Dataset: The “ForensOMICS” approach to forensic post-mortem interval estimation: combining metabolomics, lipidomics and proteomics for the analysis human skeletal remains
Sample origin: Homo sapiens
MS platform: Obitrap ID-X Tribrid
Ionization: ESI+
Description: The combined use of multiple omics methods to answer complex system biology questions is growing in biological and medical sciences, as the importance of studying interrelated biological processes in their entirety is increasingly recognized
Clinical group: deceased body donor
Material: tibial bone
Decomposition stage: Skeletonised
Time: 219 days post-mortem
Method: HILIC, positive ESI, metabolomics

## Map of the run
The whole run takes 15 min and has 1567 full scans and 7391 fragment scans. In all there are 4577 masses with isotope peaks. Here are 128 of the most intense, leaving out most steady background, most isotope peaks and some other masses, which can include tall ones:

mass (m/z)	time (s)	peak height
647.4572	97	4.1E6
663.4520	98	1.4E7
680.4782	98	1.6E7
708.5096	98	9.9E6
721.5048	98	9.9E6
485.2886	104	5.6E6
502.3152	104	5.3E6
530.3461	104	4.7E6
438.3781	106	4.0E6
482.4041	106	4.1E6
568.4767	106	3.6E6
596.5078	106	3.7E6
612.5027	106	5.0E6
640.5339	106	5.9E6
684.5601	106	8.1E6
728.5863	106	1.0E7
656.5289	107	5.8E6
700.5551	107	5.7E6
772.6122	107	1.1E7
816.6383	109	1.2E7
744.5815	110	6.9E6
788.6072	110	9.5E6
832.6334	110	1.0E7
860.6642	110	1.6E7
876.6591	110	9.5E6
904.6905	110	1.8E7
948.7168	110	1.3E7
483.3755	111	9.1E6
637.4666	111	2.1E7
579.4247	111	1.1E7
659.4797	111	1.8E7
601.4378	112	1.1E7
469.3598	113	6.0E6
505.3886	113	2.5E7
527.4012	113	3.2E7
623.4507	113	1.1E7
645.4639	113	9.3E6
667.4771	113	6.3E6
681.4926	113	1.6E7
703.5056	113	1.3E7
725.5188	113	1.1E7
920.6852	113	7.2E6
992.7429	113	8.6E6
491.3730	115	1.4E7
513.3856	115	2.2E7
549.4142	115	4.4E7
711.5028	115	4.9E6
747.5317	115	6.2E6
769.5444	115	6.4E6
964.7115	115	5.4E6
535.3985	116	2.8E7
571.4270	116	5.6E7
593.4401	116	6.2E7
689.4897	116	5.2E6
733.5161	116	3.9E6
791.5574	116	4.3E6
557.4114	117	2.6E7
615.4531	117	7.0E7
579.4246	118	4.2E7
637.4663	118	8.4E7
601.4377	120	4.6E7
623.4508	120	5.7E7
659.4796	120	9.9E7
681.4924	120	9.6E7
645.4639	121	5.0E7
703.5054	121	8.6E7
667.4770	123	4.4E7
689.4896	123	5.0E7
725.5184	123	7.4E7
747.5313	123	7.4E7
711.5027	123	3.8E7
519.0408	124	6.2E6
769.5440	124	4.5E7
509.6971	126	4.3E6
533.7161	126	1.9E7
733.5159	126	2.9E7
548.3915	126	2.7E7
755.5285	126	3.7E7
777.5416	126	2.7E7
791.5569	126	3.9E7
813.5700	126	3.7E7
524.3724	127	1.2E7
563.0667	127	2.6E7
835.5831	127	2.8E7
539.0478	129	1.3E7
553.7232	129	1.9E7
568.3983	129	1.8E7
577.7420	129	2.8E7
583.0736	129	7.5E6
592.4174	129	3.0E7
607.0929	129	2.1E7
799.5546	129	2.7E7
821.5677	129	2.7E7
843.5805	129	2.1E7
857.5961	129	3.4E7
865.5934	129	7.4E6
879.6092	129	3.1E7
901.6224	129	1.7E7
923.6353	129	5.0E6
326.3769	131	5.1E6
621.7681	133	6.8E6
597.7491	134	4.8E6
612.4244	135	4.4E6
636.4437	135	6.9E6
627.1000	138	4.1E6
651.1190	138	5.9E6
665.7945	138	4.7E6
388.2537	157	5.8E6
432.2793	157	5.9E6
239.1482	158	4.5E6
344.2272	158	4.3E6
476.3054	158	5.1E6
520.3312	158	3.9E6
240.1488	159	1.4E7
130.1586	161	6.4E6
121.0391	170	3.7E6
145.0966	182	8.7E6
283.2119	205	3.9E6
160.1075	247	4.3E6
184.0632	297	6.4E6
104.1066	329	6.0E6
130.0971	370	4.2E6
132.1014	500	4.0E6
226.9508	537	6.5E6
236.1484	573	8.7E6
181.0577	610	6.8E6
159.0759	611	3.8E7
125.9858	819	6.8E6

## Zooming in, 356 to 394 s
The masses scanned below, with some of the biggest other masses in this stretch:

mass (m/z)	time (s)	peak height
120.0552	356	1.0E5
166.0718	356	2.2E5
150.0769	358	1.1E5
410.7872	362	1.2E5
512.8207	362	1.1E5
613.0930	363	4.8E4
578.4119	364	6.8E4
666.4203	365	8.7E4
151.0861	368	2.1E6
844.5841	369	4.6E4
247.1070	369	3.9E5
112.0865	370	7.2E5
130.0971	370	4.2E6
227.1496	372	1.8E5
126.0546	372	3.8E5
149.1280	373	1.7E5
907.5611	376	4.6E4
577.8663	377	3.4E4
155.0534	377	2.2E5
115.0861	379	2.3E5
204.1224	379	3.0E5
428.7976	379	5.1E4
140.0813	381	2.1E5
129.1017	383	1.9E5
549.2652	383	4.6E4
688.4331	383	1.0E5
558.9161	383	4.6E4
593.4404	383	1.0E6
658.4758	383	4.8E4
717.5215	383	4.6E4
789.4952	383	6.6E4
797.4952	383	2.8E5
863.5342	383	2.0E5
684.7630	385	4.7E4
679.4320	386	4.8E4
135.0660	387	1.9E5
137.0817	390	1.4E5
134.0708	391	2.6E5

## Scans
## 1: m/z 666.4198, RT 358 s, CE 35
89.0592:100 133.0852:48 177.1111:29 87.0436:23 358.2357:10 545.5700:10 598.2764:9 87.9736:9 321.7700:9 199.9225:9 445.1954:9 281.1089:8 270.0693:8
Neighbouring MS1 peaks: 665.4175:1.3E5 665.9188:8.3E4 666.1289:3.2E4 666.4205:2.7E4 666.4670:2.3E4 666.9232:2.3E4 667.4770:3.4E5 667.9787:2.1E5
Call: Candidate ion formulas, none certain: C36H60NO10+, score 0.40. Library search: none. The spectrum may be mixed.

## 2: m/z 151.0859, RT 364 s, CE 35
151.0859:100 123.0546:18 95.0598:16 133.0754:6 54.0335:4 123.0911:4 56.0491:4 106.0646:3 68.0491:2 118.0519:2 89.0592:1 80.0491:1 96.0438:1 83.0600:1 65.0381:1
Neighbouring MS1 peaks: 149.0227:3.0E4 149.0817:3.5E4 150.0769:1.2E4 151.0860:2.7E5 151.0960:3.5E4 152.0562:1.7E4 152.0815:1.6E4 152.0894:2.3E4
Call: Ion C8H11N2O+, likely [M+H]+ of C8H10N2O; structure open. (p = 0.85).
Structure candidates for C8H10N2O [M+H]+, most likely first: 7,8-Dihydro-3-methylpyrrolo[1,2-a]pyrimidin-2(6H)-one, Cc1cn2c(nc1=O)CCC2: 13%; none of these: 87%
Peak formulas, by exact mass: 151.0859 C8H11N2O+ precursor; 133.0754 C8H9N2+; 123.0911 C7H11N2+; 123.0546 C6H7N2O+; 118.0519 C7H6N2+•; 106.0646 C7H8N+; 96.0438 C5H6NO+; 95.0598 C5H7N2+; 83.0600 C4H7N2+; 80.0491 C5H6N+; 68.0491 C4H6N+; 65.0381 C5H5+; 56.0491 C3H6N+; 54.0335 C3H4N+

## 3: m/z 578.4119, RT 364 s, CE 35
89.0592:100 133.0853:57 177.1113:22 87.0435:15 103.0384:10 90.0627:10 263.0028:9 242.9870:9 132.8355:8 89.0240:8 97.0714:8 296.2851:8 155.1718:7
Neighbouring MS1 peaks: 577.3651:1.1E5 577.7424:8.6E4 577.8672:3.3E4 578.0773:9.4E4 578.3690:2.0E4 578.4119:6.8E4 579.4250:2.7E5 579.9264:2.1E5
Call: No confident formula. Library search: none. The spectrum may be mixed.

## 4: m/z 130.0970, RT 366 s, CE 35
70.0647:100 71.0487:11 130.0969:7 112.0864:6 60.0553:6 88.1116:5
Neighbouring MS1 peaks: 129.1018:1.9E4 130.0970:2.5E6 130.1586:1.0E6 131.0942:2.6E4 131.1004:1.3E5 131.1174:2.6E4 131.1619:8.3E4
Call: Ion C5H12N3O+, likely [M+H]+ of C5H11N3O; structure open. (p = 0.88).
Structure candidates for C5H11N3O [M+H]+, most likely first: 4-guanidinobutanal, N=C(N)NCCCC=O: 30%; 2-hydroxypyrrolidine-1-carboximidamide, N=C(N)N1CCCC1O: 15%; none of these: 55%
Peak formulas, by exact mass: 130.0969 C5H12N3O+ precursor; 112.0864 C5H10N3+; 71.0487 C4H7O+; 70.0647 C4H8N+

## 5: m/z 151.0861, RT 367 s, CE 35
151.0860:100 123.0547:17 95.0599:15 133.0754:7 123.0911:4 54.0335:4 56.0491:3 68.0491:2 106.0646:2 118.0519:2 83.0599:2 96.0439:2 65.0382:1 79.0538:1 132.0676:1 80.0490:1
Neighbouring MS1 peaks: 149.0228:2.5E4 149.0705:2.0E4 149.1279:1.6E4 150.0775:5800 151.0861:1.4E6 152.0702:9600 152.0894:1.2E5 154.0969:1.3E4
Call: Ion C8H11N2O+, likely [M+H]+ of C8H10N2O; structure open. (p = 0.85).
Structure candidates for C8H10N2O [M+H]+, most likely first: 7,8-Dihydro-3-methylpyrrolo[1,2-a]pyrimidin-2(6H)-one, Cc1cn2c(nc1=O)CCC2: 13%; none of these: 87%
Peak formulas, by exact mass: 151.0860 C8H11N2O+ precursor; 133.0754 C8H9N2+; 123.0911 C7H11N2+; 123.0547 C6H7N2O+; 118.0519 C7H6N2+•; 106.0646 C7H8N+; 96.0439 C5H6NO+; 95.0599 C5H7N2+; 83.0599 C4H7N2+; 80.0490 C5H6N+; 79.0538 C6H7+; 68.0491 C4H6N+; 65.0382 C5H5+; 56.0491 C3H6N+; 54.0335 C3H4N+

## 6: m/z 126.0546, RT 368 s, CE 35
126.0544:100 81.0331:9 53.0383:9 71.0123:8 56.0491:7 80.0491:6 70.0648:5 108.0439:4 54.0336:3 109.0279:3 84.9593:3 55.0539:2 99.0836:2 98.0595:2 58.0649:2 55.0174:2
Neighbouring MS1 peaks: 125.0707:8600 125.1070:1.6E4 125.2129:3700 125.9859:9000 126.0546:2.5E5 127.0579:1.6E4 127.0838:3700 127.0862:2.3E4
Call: Ion C6H8NO2+, likely [M+H]+ of C6H7NO2; structure open. (p = 0.98).
Structure candidates for C6H7NO2 [M+H]+, most likely first: 2-methyl-4H-1,4-oxazepin-5-one, CC1=CNC(=O)C=CO1: 6%; Cc1occc(=O)c1N (in silico): 4%; Cc1c(N)occc1=O (in silico): 3%; none of these: 87%
Peak formulas, by exact mass: 126.0544 C6H8NO2+ precursor; 109.0279 C6H5O2+; 108.0439 C6H6NO+; 98.0595 C5H8NO+; 81.0331 C5H5O+; 80.0491 C5H6N+; 71.0123 C3H3O2+; 70.0648 C4H8N+; 56.0491 C3H6N+; 55.0539 C4H7+; 55.0174 C3H3O+; 54.0336 C3H4N+; 53.0383 C4H5+

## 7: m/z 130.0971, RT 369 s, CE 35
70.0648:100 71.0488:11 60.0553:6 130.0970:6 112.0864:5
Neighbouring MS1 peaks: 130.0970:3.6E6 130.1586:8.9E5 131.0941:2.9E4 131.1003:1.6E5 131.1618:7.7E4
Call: Ion C5H12N3O+, likely [M+H]+ of C5H11N3O; structure open. (p = 0.88).
Structure candidates for C5H11N3O [M+H]+, most likely first: 4-guanidinobutanal, N=C(N)NCCCC=O: 30%; 2-hydroxypyrrolidine-1-carboximidamide, N=C(N)N1CCCC1O: 15%; none of these: 55%
Peak formulas, by exact mass: 130.0970 C5H12N3O+ precursor; 112.0864 C5H10N3+; 71.0488 C4H7O+; 70.0648 C4H8N+

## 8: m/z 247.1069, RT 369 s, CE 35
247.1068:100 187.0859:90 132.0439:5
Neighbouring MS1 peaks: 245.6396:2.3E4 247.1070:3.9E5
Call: Ion formula C13H15N2O3+; adduct and structure open. (p = 0.99).
Peak formulas, by exact mass: 247.1068 C13H15N2O3+ precursor; 187.0859 C11H11N2O+; 132.0439 C8H6NO+

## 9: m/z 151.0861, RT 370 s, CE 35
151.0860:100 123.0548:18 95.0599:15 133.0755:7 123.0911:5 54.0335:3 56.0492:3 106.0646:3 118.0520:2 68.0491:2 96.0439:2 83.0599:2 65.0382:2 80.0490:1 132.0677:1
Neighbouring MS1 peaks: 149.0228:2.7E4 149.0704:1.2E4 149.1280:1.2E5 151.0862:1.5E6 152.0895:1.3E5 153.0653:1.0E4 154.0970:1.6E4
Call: Ion C8H11N2O+, likely [M+H]+ of C8H10N2O; structure open. (p = 0.85).
Structure candidates for C8H10N2O [M+H]+, most likely first: 7,8-Dihydro-3-methylpyrrolo[1,2-a]pyrimidin-2(6H)-one, Cc1cn2c(nc1=O)CCC2: 13%; none of these: 87%
Peak formulas, by exact mass: 151.0860 C8H11N2O+ precursor; 133.0755 C8H9N2+; 123.0911 C7H11N2+; 123.0548 C6H7N2O+; 118.0520 C7H6N2+•; 106.0646 C7H8N+; 96.0439 C5H6NO+; 95.0599 C5H7N2+; 83.0599 C4H7N2+; 80.0490 C5H6N+; 68.0491 C4H6N+; 65.0382 C5H5+; 56.0492 C3H6N+; 54.0335 C3H4N+

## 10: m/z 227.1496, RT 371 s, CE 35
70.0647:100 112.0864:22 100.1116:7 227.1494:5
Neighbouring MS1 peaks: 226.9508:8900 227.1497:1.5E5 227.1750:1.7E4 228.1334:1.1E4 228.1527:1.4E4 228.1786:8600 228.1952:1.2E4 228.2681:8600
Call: Ion C10H19N4O2+, likely [M+H]+ of C10H18N4O2; structure open. (p = 0.74).
Peak formulas, by exact mass: 227.1494 C10H19N4O2+ precursor; 112.0864 C5H10N3+; 100.1116 C6H14N+; 70.0647 C4H8N+

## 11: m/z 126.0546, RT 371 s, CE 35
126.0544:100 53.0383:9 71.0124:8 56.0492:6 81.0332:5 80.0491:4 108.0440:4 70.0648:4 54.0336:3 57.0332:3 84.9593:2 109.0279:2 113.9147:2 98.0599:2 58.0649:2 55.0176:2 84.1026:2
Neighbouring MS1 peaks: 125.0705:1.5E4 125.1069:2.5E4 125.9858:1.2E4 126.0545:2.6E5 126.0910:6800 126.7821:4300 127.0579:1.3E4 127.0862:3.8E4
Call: Ion C6H8NO2+, likely [M+H]+ of C6H7NO2; structure open. (p = 0.97).
Structure candidates for C6H7NO2 [M+H]+, most likely first: 2-methyl-4H-1,4-oxazepin-5-one, CC1=CNC(=O)C=CO1: 6%; Cc1occc(=O)c1N (in silico): 4%; Cc1c(N)occc1=O (in silico): 3%; none of these: 87%
Peak formulas, by exact mass: 126.0544 C6H8NO2+ precursor; 109.0279 C6H5O2+; 108.0440 C6H6NO+; 98.0599 C5H8NO+; 81.0332 C5H5O+; 80.0491 C5H6N+; 71.0124 C3H3O2+; 70.0648 C4H8N+; 57.0332 C3H5O+; 56.0492 C3H6N+; 55.0176 C3H3O+; 54.0336 C3H4N+; 53.0383 C4H5+

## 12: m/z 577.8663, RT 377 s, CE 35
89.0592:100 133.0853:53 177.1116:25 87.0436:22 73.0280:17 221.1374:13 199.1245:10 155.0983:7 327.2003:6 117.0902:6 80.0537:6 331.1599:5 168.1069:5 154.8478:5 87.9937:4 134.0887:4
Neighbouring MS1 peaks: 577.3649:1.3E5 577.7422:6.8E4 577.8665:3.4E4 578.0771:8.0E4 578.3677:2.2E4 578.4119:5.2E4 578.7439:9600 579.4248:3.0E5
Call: No confident formula. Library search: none. The spectrum may be mixed.

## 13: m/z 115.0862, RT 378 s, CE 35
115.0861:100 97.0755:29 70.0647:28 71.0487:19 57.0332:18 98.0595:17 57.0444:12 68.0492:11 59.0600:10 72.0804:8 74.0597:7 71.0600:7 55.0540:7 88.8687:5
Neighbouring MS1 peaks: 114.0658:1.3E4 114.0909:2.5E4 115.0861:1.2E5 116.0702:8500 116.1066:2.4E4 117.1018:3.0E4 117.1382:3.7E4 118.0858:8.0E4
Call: Ion C5H11N2O+, likely [M+H]+ of C5H10N2O; structure open. (p = 0.72).
Peak formulas, by exact mass: 115.0861 C5H11N2O+ precursor; 98.0595 C5H8NO+; 97.0755 C5H9N2+; 74.0597 C3H8NO+; 72.0804 C4H10N+; 71.0600 C3H7N2+; 71.0487 C4H7O+; 70.0647 C4H8N+; 68.0492 C4H6N+; 59.0600 C2H7N2+; 57.0444 C2H5N2+; 57.0332 C3H5O+; 55.0540 C4H7+

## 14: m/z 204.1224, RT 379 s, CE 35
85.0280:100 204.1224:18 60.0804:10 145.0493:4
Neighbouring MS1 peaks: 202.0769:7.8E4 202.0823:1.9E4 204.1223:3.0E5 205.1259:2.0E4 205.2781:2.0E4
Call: Ion formula C9H18NO4+; adduct and structure open. (p = 1.00). Likely class: Carboxylic acids and derivatives.
Peak formulas, by exact mass: 204.1224 C9H18NO4+ precursor; 145.0493 C6H9O4+; 85.0280 C4H5O2+; 60.0804 C3H10N+

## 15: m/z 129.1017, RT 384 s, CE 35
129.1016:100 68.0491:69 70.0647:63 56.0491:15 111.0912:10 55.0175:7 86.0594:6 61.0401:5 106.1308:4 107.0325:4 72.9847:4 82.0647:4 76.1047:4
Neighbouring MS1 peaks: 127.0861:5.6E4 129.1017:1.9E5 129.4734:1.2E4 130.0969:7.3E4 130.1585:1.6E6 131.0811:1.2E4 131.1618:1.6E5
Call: Ion C6H13N2O+, likely [M+H]+ of C6H12N2O; structure open. (p = 0.90).
Peak formulas, by exact mass: 129.1016 C6H13N2O+ precursor; 111.0912 C6H11N2+; 86.0594 C4H8NO+; 82.0647 C5H8N+; 70.0647 C4H8N+; 68.0491 C4H6N+; 56.0491 C3H6N+; 55.0175 C3H3O+

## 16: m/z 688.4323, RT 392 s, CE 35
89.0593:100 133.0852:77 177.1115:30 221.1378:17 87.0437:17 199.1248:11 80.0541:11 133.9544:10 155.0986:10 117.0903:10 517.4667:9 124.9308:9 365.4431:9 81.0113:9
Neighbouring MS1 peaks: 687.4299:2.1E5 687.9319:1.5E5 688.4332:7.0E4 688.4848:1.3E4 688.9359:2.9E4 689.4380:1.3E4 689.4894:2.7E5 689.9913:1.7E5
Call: No confident formula. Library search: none. The spectrum may be mixed.

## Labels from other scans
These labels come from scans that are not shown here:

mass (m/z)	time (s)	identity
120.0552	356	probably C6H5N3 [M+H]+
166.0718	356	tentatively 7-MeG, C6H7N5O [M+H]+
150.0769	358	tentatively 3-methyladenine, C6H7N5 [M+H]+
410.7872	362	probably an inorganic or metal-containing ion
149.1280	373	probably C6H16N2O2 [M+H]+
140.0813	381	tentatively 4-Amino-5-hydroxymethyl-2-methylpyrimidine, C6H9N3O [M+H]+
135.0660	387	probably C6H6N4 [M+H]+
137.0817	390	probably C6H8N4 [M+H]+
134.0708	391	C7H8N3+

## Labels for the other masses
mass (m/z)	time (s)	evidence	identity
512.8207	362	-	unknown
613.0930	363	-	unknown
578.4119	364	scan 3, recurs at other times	unknown (perhaps background, or a peak's tail)
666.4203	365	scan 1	unknown
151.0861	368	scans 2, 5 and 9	probably C8H10N2O [M+H]+
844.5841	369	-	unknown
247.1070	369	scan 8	C13H15N2O3+
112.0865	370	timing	probably [M+H-H2O]+ of the molecule that gives 130.0971 (C5H11N3O)
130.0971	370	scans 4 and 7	probably C5H11N3O [M+H]+
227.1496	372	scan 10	probably C10H18N4O2 [M+H]+
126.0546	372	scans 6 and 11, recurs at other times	probably C6H7NO2 [M+H]+ (perhaps background, or a peak's tail)
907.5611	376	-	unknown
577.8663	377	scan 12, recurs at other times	unknown (perhaps background, or a peak's tail)
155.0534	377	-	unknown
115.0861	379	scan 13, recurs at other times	probably C5H10N2O [M+H]+ (perhaps background, or a peak's tail)
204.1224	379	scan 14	C9H18NO4+
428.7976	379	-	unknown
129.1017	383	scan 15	probably C6H12N2O [M+H]+
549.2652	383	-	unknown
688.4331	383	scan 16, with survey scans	probably an isotope peak of 687.4302
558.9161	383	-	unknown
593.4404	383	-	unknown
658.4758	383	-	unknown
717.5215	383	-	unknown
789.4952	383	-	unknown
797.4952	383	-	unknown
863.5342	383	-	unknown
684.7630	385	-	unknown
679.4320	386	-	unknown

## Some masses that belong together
- At 370 s, 2 masses probably come from one molecule, C5H11N3O: 130.0971 [M+H]+ and 112.0865 [M+H-H2O]+.